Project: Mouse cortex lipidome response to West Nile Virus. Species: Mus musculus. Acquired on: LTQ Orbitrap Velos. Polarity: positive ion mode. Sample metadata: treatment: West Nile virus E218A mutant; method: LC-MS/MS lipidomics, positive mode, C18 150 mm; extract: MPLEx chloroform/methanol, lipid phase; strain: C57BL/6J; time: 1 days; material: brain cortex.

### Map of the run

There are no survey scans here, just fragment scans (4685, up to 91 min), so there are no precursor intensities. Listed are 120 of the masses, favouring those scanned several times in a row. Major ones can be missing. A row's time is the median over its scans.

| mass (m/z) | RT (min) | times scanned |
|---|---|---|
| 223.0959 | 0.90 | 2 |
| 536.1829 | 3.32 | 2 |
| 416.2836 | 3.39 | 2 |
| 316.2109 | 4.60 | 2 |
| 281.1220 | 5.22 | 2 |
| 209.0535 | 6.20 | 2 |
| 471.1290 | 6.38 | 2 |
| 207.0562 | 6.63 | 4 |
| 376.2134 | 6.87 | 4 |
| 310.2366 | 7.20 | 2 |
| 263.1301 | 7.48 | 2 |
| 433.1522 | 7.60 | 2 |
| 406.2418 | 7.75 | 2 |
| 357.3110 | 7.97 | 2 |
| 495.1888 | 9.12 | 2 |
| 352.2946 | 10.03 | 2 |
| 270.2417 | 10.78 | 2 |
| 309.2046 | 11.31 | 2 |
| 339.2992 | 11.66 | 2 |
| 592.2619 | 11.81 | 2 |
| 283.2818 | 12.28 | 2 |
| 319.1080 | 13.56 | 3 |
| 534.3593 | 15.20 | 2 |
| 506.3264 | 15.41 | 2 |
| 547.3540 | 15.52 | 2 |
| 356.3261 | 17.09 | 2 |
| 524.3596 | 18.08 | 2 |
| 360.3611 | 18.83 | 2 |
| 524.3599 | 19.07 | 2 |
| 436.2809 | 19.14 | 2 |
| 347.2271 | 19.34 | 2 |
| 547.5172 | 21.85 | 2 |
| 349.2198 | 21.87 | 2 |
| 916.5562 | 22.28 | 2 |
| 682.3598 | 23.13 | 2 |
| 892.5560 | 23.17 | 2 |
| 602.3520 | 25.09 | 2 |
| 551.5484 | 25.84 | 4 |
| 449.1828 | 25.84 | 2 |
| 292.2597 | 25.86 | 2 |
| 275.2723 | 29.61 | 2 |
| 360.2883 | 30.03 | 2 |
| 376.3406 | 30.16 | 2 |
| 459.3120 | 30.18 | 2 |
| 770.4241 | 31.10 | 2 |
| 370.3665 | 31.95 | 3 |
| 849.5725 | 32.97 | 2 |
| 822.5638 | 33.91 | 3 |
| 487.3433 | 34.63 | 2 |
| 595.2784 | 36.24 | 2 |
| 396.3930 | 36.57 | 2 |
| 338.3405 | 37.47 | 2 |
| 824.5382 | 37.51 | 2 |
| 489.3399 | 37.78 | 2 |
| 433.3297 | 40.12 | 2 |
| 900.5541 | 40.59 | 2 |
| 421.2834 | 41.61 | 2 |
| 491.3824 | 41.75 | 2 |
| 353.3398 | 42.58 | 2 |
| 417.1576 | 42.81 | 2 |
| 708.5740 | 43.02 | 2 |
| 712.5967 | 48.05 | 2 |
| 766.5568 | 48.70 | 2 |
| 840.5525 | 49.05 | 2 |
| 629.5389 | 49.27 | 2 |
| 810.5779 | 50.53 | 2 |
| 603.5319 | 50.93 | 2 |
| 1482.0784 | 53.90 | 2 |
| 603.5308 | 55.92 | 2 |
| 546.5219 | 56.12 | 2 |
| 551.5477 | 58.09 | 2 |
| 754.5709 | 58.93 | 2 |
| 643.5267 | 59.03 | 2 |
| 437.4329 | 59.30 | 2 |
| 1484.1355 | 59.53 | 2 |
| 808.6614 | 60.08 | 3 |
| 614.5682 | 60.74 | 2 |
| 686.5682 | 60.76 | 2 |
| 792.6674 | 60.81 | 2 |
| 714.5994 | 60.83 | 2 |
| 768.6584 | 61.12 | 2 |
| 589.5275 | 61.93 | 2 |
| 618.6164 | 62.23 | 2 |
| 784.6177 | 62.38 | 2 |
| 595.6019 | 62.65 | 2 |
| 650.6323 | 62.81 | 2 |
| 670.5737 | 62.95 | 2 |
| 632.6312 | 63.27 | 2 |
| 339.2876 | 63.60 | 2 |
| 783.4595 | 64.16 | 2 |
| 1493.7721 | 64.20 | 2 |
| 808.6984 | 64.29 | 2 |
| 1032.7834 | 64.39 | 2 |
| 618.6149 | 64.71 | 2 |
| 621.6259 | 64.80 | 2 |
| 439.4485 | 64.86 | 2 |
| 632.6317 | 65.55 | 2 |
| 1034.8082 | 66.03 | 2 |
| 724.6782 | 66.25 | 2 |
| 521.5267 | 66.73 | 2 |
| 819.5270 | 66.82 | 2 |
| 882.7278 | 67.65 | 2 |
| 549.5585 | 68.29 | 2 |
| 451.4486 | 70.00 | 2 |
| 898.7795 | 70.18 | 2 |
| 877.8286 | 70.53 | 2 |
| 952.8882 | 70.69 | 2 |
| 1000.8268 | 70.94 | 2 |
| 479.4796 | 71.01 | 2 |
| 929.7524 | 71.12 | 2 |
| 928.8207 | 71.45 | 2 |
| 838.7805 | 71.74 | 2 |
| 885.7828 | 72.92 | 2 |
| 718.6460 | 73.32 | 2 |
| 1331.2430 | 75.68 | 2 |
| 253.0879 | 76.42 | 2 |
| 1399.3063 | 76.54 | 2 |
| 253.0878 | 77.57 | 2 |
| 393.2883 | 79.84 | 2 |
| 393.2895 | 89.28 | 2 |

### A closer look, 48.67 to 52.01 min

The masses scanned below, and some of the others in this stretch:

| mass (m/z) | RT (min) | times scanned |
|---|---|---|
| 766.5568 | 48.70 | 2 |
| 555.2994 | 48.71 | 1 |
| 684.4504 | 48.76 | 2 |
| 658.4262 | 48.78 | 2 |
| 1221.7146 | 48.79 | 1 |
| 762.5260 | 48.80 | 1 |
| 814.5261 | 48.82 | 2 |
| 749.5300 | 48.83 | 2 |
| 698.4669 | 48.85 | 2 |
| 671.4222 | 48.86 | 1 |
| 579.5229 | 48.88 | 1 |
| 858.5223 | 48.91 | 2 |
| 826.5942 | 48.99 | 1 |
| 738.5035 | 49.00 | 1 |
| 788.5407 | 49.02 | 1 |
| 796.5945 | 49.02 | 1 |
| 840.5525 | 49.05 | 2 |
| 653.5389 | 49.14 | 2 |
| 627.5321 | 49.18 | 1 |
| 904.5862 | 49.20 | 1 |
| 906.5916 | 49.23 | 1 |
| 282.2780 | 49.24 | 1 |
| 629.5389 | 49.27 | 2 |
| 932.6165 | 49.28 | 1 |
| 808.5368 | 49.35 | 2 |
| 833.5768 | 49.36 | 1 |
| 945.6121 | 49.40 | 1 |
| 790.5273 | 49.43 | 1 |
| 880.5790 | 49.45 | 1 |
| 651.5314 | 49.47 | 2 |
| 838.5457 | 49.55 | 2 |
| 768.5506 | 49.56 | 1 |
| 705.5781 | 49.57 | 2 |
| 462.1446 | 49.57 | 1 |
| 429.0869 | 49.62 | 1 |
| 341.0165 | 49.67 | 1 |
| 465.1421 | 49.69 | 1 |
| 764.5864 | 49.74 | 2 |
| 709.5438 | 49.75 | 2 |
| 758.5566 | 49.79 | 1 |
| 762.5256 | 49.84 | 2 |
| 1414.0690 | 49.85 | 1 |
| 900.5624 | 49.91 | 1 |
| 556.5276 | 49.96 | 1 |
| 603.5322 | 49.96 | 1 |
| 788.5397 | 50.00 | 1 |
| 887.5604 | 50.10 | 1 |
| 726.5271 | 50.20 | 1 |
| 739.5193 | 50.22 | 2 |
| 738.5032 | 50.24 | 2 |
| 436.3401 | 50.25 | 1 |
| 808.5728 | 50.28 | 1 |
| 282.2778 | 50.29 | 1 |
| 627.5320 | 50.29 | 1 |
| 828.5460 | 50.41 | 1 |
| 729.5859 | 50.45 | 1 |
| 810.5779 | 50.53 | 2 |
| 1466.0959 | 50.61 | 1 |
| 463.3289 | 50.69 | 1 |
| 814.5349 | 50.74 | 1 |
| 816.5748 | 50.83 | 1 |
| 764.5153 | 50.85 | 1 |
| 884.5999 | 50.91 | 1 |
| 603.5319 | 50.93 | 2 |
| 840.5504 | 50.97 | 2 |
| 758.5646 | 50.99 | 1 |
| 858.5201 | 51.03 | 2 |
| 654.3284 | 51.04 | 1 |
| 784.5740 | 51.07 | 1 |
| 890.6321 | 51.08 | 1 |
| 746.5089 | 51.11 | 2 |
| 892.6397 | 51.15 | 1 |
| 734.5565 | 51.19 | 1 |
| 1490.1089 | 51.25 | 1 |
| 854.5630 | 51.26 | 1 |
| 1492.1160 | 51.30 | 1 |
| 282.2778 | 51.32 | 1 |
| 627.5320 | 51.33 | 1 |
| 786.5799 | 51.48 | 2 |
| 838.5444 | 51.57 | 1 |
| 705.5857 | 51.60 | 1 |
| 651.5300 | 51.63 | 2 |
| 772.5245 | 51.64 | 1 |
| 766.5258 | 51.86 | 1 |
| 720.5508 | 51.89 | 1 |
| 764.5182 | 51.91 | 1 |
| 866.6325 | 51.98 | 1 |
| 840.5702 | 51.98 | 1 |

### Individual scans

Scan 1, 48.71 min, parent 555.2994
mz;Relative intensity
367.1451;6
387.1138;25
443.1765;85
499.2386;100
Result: C36H44O3P+; most likely C36H43O3P as [M+H]+. No structure assigned. Estimated probability 0.86. Class: Benzene and substituted derivatives.
Assigned peaks: 367.1451 = C22H24O3P+; 387.1138 = C24H20O3P+; 443.1765 = C28H28O3P+; 499.2386 = C32H36O3P+ (loss of C4H8)

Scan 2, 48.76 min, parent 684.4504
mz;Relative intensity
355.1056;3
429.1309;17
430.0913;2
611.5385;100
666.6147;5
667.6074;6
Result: Likely siloxane background ion. A better scan would help confirm this. Estimated probability 0.93.

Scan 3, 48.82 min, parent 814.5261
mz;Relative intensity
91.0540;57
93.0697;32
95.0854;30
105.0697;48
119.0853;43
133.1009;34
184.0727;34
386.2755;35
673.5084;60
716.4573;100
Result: Tentative composition C47H75NO8P+. What was isolated is the M+2 isotope of that ion. Estimated probability 0.79.

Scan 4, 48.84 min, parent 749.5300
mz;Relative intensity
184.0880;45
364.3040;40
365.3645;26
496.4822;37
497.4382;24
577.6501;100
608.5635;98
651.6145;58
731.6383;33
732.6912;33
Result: Tentative composition C40H78O10P+. A better scan would help confirm this.

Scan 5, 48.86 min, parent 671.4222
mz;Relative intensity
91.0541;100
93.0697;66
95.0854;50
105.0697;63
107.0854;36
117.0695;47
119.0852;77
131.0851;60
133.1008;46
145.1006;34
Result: By mass alone: 145.1006 C11H13+, 133.1008 C10H13+, 131.0851 C10H11+, 119.0852 C9H11+, 117.0695 C9H9+, 107.0854 C8H11+, 105.0697 C8H9+, 95.0854 C7H11+, 93.0697 C7H9+, 91.0541 C7H7+. Commonly read as 91.0541 (benzyl or tropylium), though other structures fit.

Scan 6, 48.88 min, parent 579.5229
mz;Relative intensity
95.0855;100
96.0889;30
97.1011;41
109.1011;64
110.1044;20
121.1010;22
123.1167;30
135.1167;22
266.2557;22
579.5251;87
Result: Candidate ion formulas, none certain: C39H67N2O+, score 0.11. By mass alone: 135.1167 C10H15+, 123.1167 C9H15+, 121.1010 C9H13+, 109.1011 C8H13+, 97.1011 C7H13+, 95.0855 C7H11+.

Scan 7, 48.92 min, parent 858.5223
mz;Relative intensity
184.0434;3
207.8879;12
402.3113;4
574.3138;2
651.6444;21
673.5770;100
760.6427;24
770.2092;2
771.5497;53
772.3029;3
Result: Composition C46H78NNaO10P+; not identified further. A better scan would help confirm this.

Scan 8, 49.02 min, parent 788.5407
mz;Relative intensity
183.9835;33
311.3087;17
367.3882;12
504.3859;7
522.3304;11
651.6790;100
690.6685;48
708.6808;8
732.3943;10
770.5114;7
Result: Tentative composition C42H79NO10P+. Much of the strong signal is not assigned to this ion.

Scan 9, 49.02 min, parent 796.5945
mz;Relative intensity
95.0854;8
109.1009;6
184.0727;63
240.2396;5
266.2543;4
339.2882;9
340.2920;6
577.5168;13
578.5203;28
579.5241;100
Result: By mass alone: 109.1009 C8H13+, 95.0854 C7H11+.

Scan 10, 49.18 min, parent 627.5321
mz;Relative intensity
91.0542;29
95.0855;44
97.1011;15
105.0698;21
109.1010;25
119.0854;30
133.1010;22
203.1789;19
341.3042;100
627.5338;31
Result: Tentative composition C41H71O4+.
Assigned peaks: 91.0542 = C7H7+; 95.0855 = C7H11+; 97.1011 = C7H13+; 105.0698 = C8H9+; 109.1010 = C8H13+; 119.0854 = C9H11+; 133.1010 = C10H13+; 203.1789 = C15H23+; 341.3042 = C21H41O3+; 627.5338 = precursor

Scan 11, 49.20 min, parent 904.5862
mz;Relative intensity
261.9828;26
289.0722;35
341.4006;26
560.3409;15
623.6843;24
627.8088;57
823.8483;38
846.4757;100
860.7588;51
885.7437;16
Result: Tentative composition C47H87NO13P+. Much of the strong signal is not assigned to this ion.

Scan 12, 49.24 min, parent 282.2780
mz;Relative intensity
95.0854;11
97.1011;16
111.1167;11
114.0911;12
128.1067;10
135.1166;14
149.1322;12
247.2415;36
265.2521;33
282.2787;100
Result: Tentatively the lipid FA 18:1 amide (C18H35NO, [M+H]+). Estimated probability 0.53.
Assigned peaks: 95.0854 = C7H11+; 97.1011 = C7H13+; 111.1167 = C8H15+; 114.0911 = C6H12NO+; 128.1067 = C7H14NO+; 135.1166 = C10H15+; 149.1322 = C11H17+; 247.2415 = C18H31+ (loss of H2O + NH3); 265.2521 = C18H33O+ (loss of NH3); 282.2787 = precursor

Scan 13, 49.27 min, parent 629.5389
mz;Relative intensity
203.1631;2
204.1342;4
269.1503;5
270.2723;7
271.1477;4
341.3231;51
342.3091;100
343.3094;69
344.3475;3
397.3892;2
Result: Tentative composition C41H71O4+. What was isolated is the M+2 isotope of that ion.

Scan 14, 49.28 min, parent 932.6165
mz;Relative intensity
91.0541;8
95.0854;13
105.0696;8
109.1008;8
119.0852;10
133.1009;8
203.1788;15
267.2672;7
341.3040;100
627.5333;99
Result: By mass alone: 133.1009 C10H13+, 119.0852 C9H11+, 109.1008 C8H13+, 105.0696 C8H9+, 95.0854 C7H11+, 91.0541 C7H7+.

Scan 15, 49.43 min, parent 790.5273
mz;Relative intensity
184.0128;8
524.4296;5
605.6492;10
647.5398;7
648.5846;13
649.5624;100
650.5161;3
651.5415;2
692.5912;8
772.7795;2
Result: Tentative composition C45H75NO8P+. What was isolated is the M+2 isotope of that ion.

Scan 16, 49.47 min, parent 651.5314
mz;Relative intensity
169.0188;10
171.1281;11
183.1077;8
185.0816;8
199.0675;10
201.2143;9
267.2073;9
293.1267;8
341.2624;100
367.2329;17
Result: Composition C43H71O4+; not identified further. A better scan would help confirm this. Much of the strong signal is not assigned to this ion.

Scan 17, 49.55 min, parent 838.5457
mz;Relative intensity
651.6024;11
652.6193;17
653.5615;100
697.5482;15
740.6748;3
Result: Composition C46H79NO10P+; not identified further. What was isolated is the M+2 isotope of that ion.

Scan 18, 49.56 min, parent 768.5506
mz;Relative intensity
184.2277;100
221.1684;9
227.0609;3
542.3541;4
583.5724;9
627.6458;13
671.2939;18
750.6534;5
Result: Tentative composition C43H79NO8P+. Much of the strong signal is not assigned to this ion.

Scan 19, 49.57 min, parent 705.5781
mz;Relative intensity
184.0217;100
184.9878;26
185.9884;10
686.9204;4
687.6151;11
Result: Tentative composition C39H80N2O6P+. What was isolated is the M+2 isotope of that ion.

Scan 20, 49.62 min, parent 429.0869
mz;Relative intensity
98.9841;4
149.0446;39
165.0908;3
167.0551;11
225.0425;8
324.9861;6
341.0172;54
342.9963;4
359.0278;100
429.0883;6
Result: Likely siloxane background ion. Estimated probability 0.95.

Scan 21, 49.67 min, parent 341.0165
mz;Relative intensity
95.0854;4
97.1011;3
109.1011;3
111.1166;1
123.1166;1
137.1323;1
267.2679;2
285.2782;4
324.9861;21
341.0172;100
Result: Candidate ion formulas, none certain: C10H15O9P2+, score 0.32. By mass alone: 123.1166 C9H15+, 111.1166 C8H15+, 109.1011 C8H13+, 97.1011 C7H13+, 95.0854 C7H11+.

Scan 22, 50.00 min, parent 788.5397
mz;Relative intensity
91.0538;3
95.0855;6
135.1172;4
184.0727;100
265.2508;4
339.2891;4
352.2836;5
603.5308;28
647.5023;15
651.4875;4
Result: C42H79NO10P+; most likely C42H78NO10P as [M+H]+. No structure assigned. Estimated probability 0.97.
Assigned peaks: 95.0855 = C7H11+; 135.1172 = C10H15+; 184.0727 = C5H15NO4P+; 352.2836 = C21H38NO3+; 603.5308 = C39H71O4+

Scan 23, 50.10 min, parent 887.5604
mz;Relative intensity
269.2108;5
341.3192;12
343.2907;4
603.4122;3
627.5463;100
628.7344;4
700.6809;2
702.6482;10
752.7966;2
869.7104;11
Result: Likely the lipid PI 38:4 (C47H83O13P, [M+H]+). Estimated probability 0.71.
Assigned peaks: 269.2108 = C16H29O3+; 341.3192 = C25H41+

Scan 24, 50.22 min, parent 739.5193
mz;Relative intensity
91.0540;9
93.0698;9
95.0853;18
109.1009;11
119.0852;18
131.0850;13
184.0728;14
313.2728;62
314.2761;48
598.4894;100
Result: By mass alone: 131.0850 C10H11+, 119.0852 C9H11+, 109.1009 C8H13+, 95.0853 C7H11+, 93.0698 C7H9+, 91.0540 C7H7+.

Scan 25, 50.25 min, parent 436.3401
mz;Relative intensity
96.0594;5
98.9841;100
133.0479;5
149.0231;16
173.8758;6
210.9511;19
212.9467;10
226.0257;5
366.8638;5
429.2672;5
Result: Tentative composition C26H46NO4+. Much of the strong signal is not assigned to this ion.

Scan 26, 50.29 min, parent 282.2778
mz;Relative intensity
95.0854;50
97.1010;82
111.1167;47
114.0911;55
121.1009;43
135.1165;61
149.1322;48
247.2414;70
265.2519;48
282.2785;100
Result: Tentatively the lipid FA 18:1 amide (C18H35NO, [M+H]+). Estimated probability 0.53.
Assigned peaks: 95.0854 = C7H11+; 97.1010 = C7H13+; 111.1167 = C8H15+; 114.0911 = C6H12NO+; 121.1009 = C9H13+; 135.1165 = C10H15+; 149.1322 = C11H17+; 247.2414 = C18H31+ (loss of H2O + NH3); 265.2519 = C18H33O+ (loss of NH3); 282.2785 = precursor

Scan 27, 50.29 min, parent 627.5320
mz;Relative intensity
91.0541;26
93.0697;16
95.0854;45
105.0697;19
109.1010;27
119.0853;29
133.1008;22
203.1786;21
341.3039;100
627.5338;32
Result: Tentative composition C41H71O4+.
Assigned peaks: 91.0541 = C7H7+; 93.0697 = C7H9+; 95.0854 = C7H11+; 105.0697 = C8H9+; 109.1010 = C8H13+; 119.0853 = C9H11+; 133.1008 = C10H13+; 203.1786 = C15H23+; 341.3039 = C21H41O3+; 627.5338 = precursor

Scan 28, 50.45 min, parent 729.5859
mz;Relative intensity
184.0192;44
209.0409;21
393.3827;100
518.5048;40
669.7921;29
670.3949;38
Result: C41H82N2O6P+; most likely C41H81N2O6P as [M+H]+. No structure assigned. A better scan would help confirm this. Estimated probability 0.74.
Assigned peaks: 393.3827 = C25H49N2O+

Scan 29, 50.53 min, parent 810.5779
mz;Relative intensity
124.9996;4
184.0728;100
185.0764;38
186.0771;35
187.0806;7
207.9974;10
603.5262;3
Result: Tentatively the lipid PE 40:6 (C45H78NO8P, [M+NH4]+). What was isolated is the M+1 isotope of that ion. Estimated probability 0.60.

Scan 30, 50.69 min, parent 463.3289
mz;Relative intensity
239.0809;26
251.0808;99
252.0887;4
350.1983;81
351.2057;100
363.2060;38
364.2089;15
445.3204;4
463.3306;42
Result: Tentatively 1,4-bis(octylamino)anthracene-9,10-dione, CCCCCCCCNc1ccc(NCCCCCCCC)c2c1C(=O)c1ccccc1C2=O or a related isomer (C30H42N2O2, [M+H]+). Estimated probability 0.53.
Assigned peaks: 239.0809 = C14H11N2O2+; 251.0808 = C15H11N2O2+; 350.1983 = C22H26N2O2+•; 351.2057 = C22H27N2O2+; 363.2060 = C23H27N2O2+; 445.3204 = C30H41N2O+ (loss of H2O); 463.3306 = precursor
Ranked candidates for C30H42N2O2 [M+H]+: 1,4-bis(octylamino)anthracene-9,10-dione, CCCCCCCCNc1ccc(NCCCCCCCC)c2c1C(=O)c1ccccc1C2=O, p=26%; 1,4-bis(2-ethylhexylamino)anthracene-9,10-dione, CCCCC(CC)CNc1ccc(NCC(CC)CCCC)c2c1C(=O)c1ccccc1C2=O, p=26%; none of these, p=48%

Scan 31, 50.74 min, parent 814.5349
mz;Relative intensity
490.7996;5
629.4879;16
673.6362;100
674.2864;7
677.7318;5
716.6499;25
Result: Tentative composition C47H77NO8P+. Much of the strong signal is not assigned to this ion.

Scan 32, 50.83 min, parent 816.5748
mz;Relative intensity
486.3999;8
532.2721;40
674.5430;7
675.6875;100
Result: Tentative composition C44H83NO10P+. A better scan would help confirm this.

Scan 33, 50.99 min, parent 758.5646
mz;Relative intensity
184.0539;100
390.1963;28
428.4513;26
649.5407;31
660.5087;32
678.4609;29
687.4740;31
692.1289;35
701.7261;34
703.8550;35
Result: Tentative composition C42H81NO8P+.

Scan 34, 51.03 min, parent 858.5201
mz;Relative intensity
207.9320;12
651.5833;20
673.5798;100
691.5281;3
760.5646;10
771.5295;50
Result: Composition C46H78NNaO10P+; not identified further. A better scan would help confirm this.

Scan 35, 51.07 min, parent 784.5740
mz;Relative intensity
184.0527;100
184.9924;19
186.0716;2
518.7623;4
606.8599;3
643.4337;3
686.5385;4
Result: Tentatively the lipid PC 36:4 (C44H80NO8P, [M+H]+). What was isolated is the M+2 isotope of that ion. Estimated probability 0.56.

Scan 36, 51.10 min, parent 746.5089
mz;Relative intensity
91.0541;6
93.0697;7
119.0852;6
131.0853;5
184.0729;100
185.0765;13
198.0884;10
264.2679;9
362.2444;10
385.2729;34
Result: Tentative composition C43H73NO7P+. A better scan would help confirm this. Estimated probability 0.78.
Assigned peaks: 91.0541 = C7H7+; 93.0697 = C7H9+; 119.0852 = C9H11+; 131.0853 = C10H11+; 184.0729 = C5H15NO4P+; 198.0884 = C6H17NO4P+; 264.2679 = C18H34N+; 362.2444 = C18H37NO4P+; 385.2729 = C25H37O3+

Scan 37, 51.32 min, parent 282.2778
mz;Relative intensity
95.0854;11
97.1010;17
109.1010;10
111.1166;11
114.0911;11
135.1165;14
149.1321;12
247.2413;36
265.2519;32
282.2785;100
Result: Tentatively the lipid FA 18:1 amide (C18H35NO, [M+H]+). Estimated probability 0.51.
Assigned peaks: 95.0854 = C7H11+; 97.1010 = C7H13+; 109.1010 = C8H13+; 111.1166 = C8H15+; 114.0911 = C6H12NO+; 135.1165 = C10H15+; 149.1321 = C11H17+; 247.2413 = C18H31+ (loss of H2O + NH3); 265.2519 = C18H33O+ (loss of NH3); 282.2785 = precursor

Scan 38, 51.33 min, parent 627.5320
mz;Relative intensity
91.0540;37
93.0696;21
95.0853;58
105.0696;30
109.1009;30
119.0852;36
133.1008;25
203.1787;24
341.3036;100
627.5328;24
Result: Tentative composition C41H71O4+.
Assigned peaks: 91.0540 = C7H7+; 93.0696 = C7H9+; 95.0853 = C7H11+; 105.0696 = C8H9+; 109.1009 = C8H13+; 119.0852 = C9H11+; 133.1008 = C10H13+; 203.1787 = C15H23+; 341.3036 = C21H41O3+; 627.5328 = precursor

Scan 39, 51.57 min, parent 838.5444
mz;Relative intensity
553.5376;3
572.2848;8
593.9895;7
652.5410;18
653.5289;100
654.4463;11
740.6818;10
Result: Tentatively the lipid PS 40:6 (C46H78NO10P, [M+H]+). What was isolated is the M+2 isotope of that ion. Estimated probability 0.68.

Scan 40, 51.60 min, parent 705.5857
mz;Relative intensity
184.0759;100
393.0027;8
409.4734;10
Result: Likely the lipid SM 34:0;O2 (C39H81N2O6P, [M+H]+). Estimated probability 0.86.
Assigned peaks: 184.0759 = C12H10NO+

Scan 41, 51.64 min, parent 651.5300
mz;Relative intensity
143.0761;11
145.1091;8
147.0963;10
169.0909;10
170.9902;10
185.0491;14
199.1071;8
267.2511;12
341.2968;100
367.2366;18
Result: Composition C43H71O4+; not identified further. A better scan would help confirm this. Much of the strong signal is not assigned to this ion.

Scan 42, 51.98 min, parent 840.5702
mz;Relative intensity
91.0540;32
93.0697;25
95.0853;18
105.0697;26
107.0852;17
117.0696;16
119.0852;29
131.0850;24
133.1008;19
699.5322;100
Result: C46H83NO10P+; most likely C46H79O10P as [M+NH4]+. No structure assigned. Estimated probability 0.82. Class: Glycerophospholipids.
Assigned peaks: 91.0540 = C7H7+; 93.0697 = C7H9+; 95.0853 = C7H11+; 105.0697 = C8H9+; 107.0852 = C8H11+; 117.0696 = C9H9+; 119.0852 = C9H11+; 131.0850 = C10H11+; 133.1008 = C10H13+; 699.5322 = C40H76O7P+

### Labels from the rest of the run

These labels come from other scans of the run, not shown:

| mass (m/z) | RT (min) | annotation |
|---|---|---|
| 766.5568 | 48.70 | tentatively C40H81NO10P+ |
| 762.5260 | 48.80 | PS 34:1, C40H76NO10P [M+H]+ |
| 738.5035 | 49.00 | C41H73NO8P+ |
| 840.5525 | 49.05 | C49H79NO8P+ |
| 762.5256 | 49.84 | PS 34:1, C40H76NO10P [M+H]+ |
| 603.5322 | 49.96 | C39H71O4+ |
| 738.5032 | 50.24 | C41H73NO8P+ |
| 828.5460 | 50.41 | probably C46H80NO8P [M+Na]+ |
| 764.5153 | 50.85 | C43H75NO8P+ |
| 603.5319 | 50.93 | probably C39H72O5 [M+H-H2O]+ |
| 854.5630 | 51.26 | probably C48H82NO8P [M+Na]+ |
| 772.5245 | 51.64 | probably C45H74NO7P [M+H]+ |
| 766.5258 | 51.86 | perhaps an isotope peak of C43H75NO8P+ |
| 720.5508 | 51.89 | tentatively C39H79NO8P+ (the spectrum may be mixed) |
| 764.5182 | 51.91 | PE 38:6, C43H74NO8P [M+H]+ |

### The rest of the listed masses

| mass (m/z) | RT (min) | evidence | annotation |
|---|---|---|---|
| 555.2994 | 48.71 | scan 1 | probably C36H43O3P [M+H]+ |
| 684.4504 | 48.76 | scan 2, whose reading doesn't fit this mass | no label |
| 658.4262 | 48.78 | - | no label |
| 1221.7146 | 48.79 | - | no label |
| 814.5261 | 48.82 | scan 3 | perhaps an isotope peak of C47H75NO8P+ |
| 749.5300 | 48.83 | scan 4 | tentatively C40H78O10P+ |
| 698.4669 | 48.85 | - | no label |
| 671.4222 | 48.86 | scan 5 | no label |
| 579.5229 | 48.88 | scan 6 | no label |
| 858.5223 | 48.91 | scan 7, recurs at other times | probably C46H78NNaO10P+ (perhaps background, or a peak's tail) |
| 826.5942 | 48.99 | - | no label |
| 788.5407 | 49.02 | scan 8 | tentatively C42H79NO10P+ (the spectrum may be mixed) |
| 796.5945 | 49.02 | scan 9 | no label |
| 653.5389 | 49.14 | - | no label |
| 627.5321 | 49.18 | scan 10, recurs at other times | tentatively C41H71O4+ (perhaps background, or a peak's tail) |
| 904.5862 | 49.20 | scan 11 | tentatively C47H87NO13P+ (the spectrum may be mixed) |
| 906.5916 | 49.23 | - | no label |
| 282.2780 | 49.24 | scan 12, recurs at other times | tentatively FA 18:1 amide, C18H35NO [M+H]+, usually a lab contaminant (perhaps background, or a peak's tail) |
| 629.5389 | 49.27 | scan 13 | perhaps an isotope peak of C41H71O4+ |
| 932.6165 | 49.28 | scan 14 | no label |
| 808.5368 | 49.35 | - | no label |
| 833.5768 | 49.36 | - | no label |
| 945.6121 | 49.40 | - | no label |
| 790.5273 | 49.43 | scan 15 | perhaps an isotope peak of C45H75NO8P+ |
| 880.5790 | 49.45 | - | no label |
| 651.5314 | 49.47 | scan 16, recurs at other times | probably C43H71O4+ (the spectrum may be mixed) (perhaps background, or a peak's tail) |
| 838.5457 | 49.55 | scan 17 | perhaps an isotope peak of C46H79NO10P+ |
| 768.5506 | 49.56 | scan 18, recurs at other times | tentatively C43H79NO8P+ (the spectrum may be mixed) (perhaps background, or a peak's tail) |
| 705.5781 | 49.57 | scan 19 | perhaps an isotope peak of C39H80N2O6P+ |
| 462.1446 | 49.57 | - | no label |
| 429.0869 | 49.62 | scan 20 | probably a siloxane background ion |
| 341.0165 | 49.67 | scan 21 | no label |
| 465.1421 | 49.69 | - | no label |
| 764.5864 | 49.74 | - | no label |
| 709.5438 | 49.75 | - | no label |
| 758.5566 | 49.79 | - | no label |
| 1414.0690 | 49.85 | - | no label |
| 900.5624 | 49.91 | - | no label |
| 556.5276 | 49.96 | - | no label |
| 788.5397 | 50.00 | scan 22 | probably C42H78NO10P [M+H]+ |
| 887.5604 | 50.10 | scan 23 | likely PI 38:4, C47H83O13P [M+H]+ |
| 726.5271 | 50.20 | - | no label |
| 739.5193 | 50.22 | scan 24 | no label |
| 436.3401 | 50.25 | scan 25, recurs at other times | tentatively C26H46NO4+ (the spectrum may be mixed) (perhaps background, or a peak's tail) |
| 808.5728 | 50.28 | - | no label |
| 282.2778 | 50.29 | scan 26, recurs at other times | tentatively FA 18:1 amide, C18H35NO [M+H]+, usually a lab contaminant (perhaps background, or a peak's tail) |
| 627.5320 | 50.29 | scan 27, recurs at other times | tentatively C41H71O4+ (perhaps background, or a peak's tail) |
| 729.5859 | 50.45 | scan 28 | probably C41H81N2O6P [M+H]+ |
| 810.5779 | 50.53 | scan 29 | perhaps an isotope peak of C45H82N2O8P+ |
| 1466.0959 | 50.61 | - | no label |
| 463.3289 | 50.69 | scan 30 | tentatively 1,4-bis(octylamino)anthracene-9,10-dione or an isomer, C30H42N2O2 [M+H]+, usually a lab contaminant |
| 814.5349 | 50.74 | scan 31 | tentatively C47H77NO8P+ (the spectrum may be mixed) |
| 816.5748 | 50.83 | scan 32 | tentatively C44H83NO10P+ |
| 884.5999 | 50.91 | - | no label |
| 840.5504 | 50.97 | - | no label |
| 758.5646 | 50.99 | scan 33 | tentatively C42H81NO8P+ |
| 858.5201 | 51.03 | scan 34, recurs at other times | probably C46H78NNaO10P+ (perhaps background, or a peak's tail) |
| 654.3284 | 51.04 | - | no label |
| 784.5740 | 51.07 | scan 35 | perhaps an isotope peak of C44H81NO8P+ |
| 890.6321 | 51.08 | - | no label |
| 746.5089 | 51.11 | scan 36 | tentatively C43H73NO7P+ |
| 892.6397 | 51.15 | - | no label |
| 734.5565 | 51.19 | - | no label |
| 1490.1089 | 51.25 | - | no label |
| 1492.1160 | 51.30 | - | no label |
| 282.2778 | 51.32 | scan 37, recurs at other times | tentatively FA 18:1 amide, C18H35NO [M+H]+, usually a lab contaminant (perhaps background, or a peak's tail) |
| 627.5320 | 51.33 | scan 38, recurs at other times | tentatively C41H71O4+ (perhaps background, or a peak's tail) |
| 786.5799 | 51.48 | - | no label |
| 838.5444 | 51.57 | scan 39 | perhaps an isotope peak of C46H79NO10P+ |
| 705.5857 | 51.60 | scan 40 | likely SM 34:0;O2, C39H81N2O6P [M+H]+ |
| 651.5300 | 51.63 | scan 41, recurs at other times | probably C43H71O4+ (the spectrum may be mixed) (perhaps background, or a peak's tail) |
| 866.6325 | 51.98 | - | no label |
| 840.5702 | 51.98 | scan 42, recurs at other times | probably C46H79O10P [M+NH4]+ (perhaps background, or a peak's tail) |